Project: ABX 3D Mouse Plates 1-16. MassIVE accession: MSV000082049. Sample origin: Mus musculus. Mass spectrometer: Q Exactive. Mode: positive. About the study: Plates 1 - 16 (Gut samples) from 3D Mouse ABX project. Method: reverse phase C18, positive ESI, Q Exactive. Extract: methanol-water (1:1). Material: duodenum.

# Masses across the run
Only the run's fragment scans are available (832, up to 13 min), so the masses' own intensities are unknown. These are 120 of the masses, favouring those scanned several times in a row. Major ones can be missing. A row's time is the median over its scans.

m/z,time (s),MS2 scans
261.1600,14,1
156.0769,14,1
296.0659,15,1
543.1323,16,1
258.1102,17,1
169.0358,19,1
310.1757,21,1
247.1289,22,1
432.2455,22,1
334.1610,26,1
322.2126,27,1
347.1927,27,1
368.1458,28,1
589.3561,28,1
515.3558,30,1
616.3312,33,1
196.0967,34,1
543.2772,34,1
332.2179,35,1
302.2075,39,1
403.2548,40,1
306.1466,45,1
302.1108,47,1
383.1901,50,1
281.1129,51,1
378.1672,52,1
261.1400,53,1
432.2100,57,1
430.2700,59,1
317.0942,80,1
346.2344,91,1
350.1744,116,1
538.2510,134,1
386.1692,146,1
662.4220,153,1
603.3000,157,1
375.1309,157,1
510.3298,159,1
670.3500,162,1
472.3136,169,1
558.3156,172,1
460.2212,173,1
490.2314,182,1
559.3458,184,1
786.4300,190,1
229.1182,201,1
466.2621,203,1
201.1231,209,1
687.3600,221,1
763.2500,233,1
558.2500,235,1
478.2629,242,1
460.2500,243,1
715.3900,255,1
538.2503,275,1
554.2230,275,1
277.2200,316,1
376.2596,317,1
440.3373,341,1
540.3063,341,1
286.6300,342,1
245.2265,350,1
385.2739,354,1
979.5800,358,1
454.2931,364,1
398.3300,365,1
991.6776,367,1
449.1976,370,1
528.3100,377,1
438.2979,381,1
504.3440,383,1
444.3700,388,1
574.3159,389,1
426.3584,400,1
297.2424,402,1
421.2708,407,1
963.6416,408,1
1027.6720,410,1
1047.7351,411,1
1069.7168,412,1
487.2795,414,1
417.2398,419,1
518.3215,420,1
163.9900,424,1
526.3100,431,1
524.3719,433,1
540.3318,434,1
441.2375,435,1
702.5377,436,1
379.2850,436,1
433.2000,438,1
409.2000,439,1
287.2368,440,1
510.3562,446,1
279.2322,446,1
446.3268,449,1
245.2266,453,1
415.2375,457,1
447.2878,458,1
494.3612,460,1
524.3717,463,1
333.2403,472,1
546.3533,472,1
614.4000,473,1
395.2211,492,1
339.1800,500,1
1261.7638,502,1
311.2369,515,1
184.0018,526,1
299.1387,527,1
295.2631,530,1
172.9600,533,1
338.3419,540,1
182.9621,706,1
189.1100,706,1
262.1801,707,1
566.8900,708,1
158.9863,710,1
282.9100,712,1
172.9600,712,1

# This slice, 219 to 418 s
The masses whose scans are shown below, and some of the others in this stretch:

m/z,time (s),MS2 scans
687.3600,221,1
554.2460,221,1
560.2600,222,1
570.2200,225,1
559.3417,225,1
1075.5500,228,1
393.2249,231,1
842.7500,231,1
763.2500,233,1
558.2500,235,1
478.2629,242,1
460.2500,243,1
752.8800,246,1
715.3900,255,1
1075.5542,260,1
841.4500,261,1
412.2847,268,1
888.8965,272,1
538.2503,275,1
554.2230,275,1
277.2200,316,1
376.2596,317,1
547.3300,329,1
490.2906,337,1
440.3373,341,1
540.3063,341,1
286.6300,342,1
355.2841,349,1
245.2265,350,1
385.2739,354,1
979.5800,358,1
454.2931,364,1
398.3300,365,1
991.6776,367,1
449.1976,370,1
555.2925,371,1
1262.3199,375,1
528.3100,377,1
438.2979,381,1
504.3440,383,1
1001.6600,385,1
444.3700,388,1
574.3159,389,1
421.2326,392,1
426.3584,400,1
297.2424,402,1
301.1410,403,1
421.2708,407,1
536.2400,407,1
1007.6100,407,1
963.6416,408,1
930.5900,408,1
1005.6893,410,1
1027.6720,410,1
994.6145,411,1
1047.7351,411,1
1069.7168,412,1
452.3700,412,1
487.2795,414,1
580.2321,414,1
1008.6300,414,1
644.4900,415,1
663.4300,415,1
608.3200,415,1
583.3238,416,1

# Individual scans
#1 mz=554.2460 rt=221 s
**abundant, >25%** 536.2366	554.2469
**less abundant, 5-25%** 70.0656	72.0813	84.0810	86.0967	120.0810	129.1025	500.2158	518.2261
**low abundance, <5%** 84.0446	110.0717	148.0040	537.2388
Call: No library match. Ranked ion formulas (unconfirmed): C24H36N5O10+ 0.38. Losses from the precursor: H2O to 536.2366, 2 H2O to 518.2261, 3 H2O to 500.2158. Small ions: 129.1025 C6H13N2O+, 120.0810 C8H10N+, 110.0717 C5H8N3+, 86.0967 C5H12N+, 84.0810 C5H10N+, 84.0446 C4H6NO+, 72.0813 C4H10N+, 70.0656 C4H8N+.

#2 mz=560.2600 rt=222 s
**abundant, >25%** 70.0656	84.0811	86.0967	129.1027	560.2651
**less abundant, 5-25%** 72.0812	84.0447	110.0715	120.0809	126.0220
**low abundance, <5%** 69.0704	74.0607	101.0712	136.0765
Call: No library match. Ranked ion formulas (unconfirmed): C28H38N3O9+ 0.18. Small ions: 136.0765 C8H10NO+, 129.1027 C6H13N2O+, 120.0809 C8H10N+, 110.0715 C5H8N3+, 101.0712 C4H9N2O+, 86.0967 C5H12N+, 84.0811 C5H10N+, 84.0447 C4H6NO+, 74.0607 C3H8NO+, 72.0812 C4H10N+, 70.0656 C4H8N+, 69.0704 C5H9+.

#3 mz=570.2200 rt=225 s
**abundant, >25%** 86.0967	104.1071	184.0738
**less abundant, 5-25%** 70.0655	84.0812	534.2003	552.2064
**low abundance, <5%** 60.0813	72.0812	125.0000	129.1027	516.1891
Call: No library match. Ranked ion formulas (unconfirmed): C25H37N3O10P+ 0.19. Small ions: 104.1071 C5H14NO+, 86.0967 C5H12N+, 84.0812 C5H10N+, 70.0655 C4H8N+.

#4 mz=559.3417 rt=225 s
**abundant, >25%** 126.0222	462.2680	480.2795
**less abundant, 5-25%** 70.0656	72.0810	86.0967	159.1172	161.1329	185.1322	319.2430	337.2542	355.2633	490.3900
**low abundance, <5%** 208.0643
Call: Tentative composition C28H51N2O7S+.
Annotated peaks:
480.2795 = C26H42NO5S+
462.2680 = C26H40NO4S+
319.2430 = C16H35N2O2S+
185.1322 = C14H17+
161.1329 = C12H17+
159.1172 = C12H15+
126.0222 = C2H8NO3S+
86.0967 = C5H12N+
72.0810 = C4H10N+
70.0656 = C4H8N+
Ranked candidates for C28H47NO7S [M+NH4]+:
0.11 CC(CCC(=O)NCCS(=O)(=O)O)C1CCC2C3C(=O)CC4CC(OCCO)CCC4(C)C3CCC12C (in silico)
0.89 other

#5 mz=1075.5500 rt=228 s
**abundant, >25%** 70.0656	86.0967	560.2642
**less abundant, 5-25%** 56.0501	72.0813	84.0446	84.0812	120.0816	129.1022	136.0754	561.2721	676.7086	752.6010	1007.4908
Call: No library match. Formula: undetermined. Small ions: 129.1022 C6H13N2O+, 120.0816 C8H10N+, 86.0967 C5H12N+, 84.0812 C5H10N+, 84.0446 C4H6NO+, 72.0813 C4H10N+, 70.0656 C4H8N+, 56.0501 C3H6N+.

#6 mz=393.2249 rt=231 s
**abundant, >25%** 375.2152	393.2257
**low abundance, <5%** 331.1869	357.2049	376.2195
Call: [M+Na]+ of C20H34O6; best candidate, uncertain: 6-keto-PGF1a, CCCCCC(O)C=CC1C(O)CC(O)C1CC(=O)CCCCC(=O)O. Likely class: Fatty Acyls.
Annotated peaks:
393.2257 = precursor
375.2152 = C20H32NaO5+ (H2O lost)
Ranked candidates for C20H34O6 [M+Na]+:
0.65 6-keto-PGF1a, CCCCCC(O)C=CC1C(O)CC(O)C1CC(=O)CCCCC(=O)O
0.12 TXB2, CCCCCC(O)C=CC1OC(O)CC(O)C1CC=CCCCC(=O)O
0.06 19R-Hydroxy-PGE1, CC(O)CCCC(O)C=CC1C(O)CC(=O)C1CCCCCCC(=O)O
0.17 other

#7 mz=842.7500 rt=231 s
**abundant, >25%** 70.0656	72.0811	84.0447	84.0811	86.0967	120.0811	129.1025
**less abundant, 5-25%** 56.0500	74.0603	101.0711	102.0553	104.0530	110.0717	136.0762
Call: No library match. Formula: undetermined. Small ions: 136.0762 C8H10NO+, 129.1025 C6H13N2O+, 120.0811 C8H10N+, 110.0717 C5H8N3+, 102.0553 C4H8NO2+, 101.0711 C4H9N2O+, 86.0967 C5H12N+, 84.0811 C5H10N+, 84.0447 C4H6NO+, 74.0603 C3H8NO+, 72.0811 C4H10N+, 70.0656 C4H8N+, 56.0500 C3H6N+.

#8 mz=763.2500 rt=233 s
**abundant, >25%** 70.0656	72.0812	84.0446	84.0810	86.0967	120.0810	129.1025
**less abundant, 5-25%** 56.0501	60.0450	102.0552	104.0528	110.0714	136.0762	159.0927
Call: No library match. Formula: undetermined. Small ions: 136.0762 C8H10NO+, 129.1025 C6H13N2O+, 120.0810 C8H10N+, 110.0714 C5H8N3+, 102.0552 C4H8NO2+, 86.0967 C5H12N+, 84.0810 C5H10N+, 84.0446 C4H6NO+, 72.0812 C4H10N+, 70.0656 C4H8N+, 60.0450 C2H6NO+, 56.0501 C3H6N+.

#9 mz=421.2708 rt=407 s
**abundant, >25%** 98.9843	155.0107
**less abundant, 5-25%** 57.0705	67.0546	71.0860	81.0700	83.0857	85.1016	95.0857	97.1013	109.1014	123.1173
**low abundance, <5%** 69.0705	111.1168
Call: Tentative composition C21H42O6P+. Likely class: Glycerophospholipids.
Annotated peaks:
155.0107 = C3H8O5P+
123.1173 = C9H15+
109.1014 = C8H13+
98.9843 = H4O4P+
97.1013 = C7H13+
95.0857 = C7H11+
85.1016 = C6H13+
83.0857 = C6H11+
81.0700 = C6H9+
71.0860 = C5H11+
69.0705 = C5H9+
67.0546 = C5H7+
57.0705 = C4H9+
Ranked candidates for C21H41O6P [M+H]+:
0.41 CPA(18:0/0:0), CCCCCCCCCCCCCCCCCC(=O)OCC1COP(=O)(O)O1
0.59 other

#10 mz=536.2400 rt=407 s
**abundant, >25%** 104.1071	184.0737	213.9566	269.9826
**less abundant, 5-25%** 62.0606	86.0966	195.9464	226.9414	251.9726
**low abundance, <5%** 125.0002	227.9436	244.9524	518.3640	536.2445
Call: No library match. Formula: undetermined. Small ions: 104.1071 C5H14NO+, 86.0966 C5H12N+, 62.0606 C2H8NO+.

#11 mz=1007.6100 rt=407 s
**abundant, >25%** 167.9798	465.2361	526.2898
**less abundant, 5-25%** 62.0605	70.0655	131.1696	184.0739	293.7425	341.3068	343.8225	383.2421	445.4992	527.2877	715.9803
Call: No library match. Formula: undetermined. Small ions: 70.0655 C4H8N+, 62.0605 C2H8NO+.

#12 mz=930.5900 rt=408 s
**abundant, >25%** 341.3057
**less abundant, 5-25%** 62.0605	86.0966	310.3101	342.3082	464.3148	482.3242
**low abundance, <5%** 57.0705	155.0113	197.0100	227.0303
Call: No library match. Formula: undetermined. Small ions: 86.0966 C5H12N+, 62.0605 C2H8NO+.

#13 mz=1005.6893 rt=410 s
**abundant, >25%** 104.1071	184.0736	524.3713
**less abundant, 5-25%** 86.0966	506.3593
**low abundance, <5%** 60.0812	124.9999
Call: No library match. Formula: undetermined. Small ions: 104.1071 C5H14NO+, 86.0966 C5H12N+.

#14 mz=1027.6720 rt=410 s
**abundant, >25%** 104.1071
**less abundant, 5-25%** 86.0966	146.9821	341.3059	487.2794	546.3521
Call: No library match. Formula: undetermined. Small ions: 104.1071 C5H14NO+, 86.0966 C5H12N+.

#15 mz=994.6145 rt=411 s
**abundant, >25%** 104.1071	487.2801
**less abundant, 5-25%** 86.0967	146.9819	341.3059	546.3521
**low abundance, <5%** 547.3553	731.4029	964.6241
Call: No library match. Formula: undetermined. Small ions: 104.1071 C5H14NO+, 86.0967 C5H12N+.

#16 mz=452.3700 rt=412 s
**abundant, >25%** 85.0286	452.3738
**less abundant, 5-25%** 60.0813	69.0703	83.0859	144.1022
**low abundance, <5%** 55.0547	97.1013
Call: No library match. Formula: undetermined. Small ions: 144.1022 C7H14NO2+, 85.0286 C4H5O2+, 83.0859 C6H11+, 69.0703 C5H9+, 60.0813 C3H10N+.

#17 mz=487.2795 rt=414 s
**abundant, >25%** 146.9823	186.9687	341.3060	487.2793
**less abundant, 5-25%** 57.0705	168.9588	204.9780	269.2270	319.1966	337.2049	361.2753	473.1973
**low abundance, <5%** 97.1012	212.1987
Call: Tentative composition C23H45NaO7P+.
Annotated peaks:
487.2793 = precursor
341.3060 = C21H41O3+ (C2H4NaO4P lost)
269.2270 = C20H29+
146.9823 = C2H5NaO4P+
97.1012 = C7H13+
57.0705 = C4H9+
Ranked candidates for C23H45O7P [M+Na]+:
0.14 CCCCCCCCCCCCCCCCCC(=O)OCC(O)COP1(=O)OCCO1 (in silico)
0.86 other

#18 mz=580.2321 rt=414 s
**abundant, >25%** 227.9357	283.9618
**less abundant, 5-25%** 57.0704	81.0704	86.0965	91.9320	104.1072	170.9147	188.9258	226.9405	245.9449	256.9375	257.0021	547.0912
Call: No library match. Formula: undetermined. Small ions: 104.1072 C5H14NO+, 86.0965 C5H12N+, 81.0704 C6H9+, 57.0704 C4H9+.

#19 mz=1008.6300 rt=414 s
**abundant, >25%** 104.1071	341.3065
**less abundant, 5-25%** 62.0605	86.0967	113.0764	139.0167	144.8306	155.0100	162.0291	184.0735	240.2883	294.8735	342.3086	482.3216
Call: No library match. Formula: undetermined. Small ions: 104.1071 C5H14NO+, 86.0967 C5H12N+, 62.0605 C2H8NO+.

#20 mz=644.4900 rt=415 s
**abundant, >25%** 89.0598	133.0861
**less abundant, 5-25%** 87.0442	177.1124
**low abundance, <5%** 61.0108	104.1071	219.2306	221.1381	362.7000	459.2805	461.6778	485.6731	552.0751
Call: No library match. Formula: undetermined. Small ions: 133.0861 C6H13O3+, 89.0598 C4H9O2+, 87.0442 C4H7O2+.

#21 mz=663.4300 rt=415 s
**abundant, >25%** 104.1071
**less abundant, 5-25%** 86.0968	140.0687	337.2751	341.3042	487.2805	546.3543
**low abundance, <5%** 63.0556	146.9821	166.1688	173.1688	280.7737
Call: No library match. Formula: undetermined. Small ions: 104.1071 C5H14NO+, 86.0968 C5H12N+.

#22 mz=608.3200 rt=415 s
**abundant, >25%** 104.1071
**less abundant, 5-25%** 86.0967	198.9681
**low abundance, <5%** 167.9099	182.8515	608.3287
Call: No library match. Formula: undetermined. Small ions: 104.1071 C5H14NO+, 86.0967 C5H12N+.

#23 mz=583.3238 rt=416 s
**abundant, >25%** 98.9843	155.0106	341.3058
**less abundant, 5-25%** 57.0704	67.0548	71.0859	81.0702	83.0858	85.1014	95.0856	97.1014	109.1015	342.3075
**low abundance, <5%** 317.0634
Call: Probably LPI 18:0, C27H53O12P, as [M+H-H2O]+.
Annotated peaks:
341.3058 = C21H41O3+
317.0634 = C9H18O10P+
155.0106 = C3H8O5P+
109.1015 = C8H13+
98.9843 = H4O4P+
97.1014 = C7H13+
95.0856 = C7H11+
85.1014 = C6H13+
83.0858 = C6H11+
81.0702 = C6H9+
71.0859 = C5H11+
67.0548 = C5H7+
57.0704 = C4H9+

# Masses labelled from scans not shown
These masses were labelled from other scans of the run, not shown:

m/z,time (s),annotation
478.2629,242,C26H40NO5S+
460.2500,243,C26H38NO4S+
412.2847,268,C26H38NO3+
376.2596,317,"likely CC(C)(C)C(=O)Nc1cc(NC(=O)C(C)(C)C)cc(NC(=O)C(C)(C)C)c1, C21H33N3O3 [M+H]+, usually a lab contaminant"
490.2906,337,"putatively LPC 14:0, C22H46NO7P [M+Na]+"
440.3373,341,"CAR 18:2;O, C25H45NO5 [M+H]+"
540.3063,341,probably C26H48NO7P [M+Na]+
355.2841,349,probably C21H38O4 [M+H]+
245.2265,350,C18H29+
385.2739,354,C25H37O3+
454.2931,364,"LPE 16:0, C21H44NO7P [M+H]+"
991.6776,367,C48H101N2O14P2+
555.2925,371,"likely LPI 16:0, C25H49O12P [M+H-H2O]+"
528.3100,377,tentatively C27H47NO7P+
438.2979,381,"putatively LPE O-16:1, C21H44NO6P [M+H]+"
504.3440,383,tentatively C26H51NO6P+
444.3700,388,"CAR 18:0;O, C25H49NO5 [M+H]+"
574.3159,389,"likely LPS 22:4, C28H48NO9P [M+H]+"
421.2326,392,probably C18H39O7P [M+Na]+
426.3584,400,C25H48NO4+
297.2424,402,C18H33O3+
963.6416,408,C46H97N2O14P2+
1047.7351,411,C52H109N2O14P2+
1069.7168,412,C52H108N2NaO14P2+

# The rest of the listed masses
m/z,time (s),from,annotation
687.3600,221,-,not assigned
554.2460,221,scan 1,not assigned
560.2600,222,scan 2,not assigned
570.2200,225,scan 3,not assigned
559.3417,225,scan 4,tentatively C28H51N2O7S+
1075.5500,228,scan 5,not assigned
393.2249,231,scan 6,"tentatively 6-keto-PGF1a, C20H34O6 [M+Na]+"
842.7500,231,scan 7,not assigned
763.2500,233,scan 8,not assigned
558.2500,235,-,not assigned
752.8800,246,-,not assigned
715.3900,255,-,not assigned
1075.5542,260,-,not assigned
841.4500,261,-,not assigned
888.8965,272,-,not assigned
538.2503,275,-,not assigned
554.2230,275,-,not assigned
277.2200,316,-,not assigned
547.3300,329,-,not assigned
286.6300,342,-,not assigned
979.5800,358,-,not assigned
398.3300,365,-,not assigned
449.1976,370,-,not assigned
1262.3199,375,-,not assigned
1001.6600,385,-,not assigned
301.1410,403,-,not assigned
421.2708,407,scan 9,tentatively C21H42O6P+
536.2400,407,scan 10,not assigned
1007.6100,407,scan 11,not assigned
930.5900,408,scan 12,not assigned
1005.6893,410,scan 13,not assigned
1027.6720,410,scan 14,not assigned
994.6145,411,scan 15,not assigned
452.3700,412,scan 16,not assigned
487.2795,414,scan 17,tentatively C23H45NaO7P+
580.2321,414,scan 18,not assigned
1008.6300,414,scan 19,not assigned
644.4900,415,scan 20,not assigned
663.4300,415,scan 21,not assigned
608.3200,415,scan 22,not assigned
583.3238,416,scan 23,"likely LPI 18:0, C27H53O12P [M+H-H2O]+"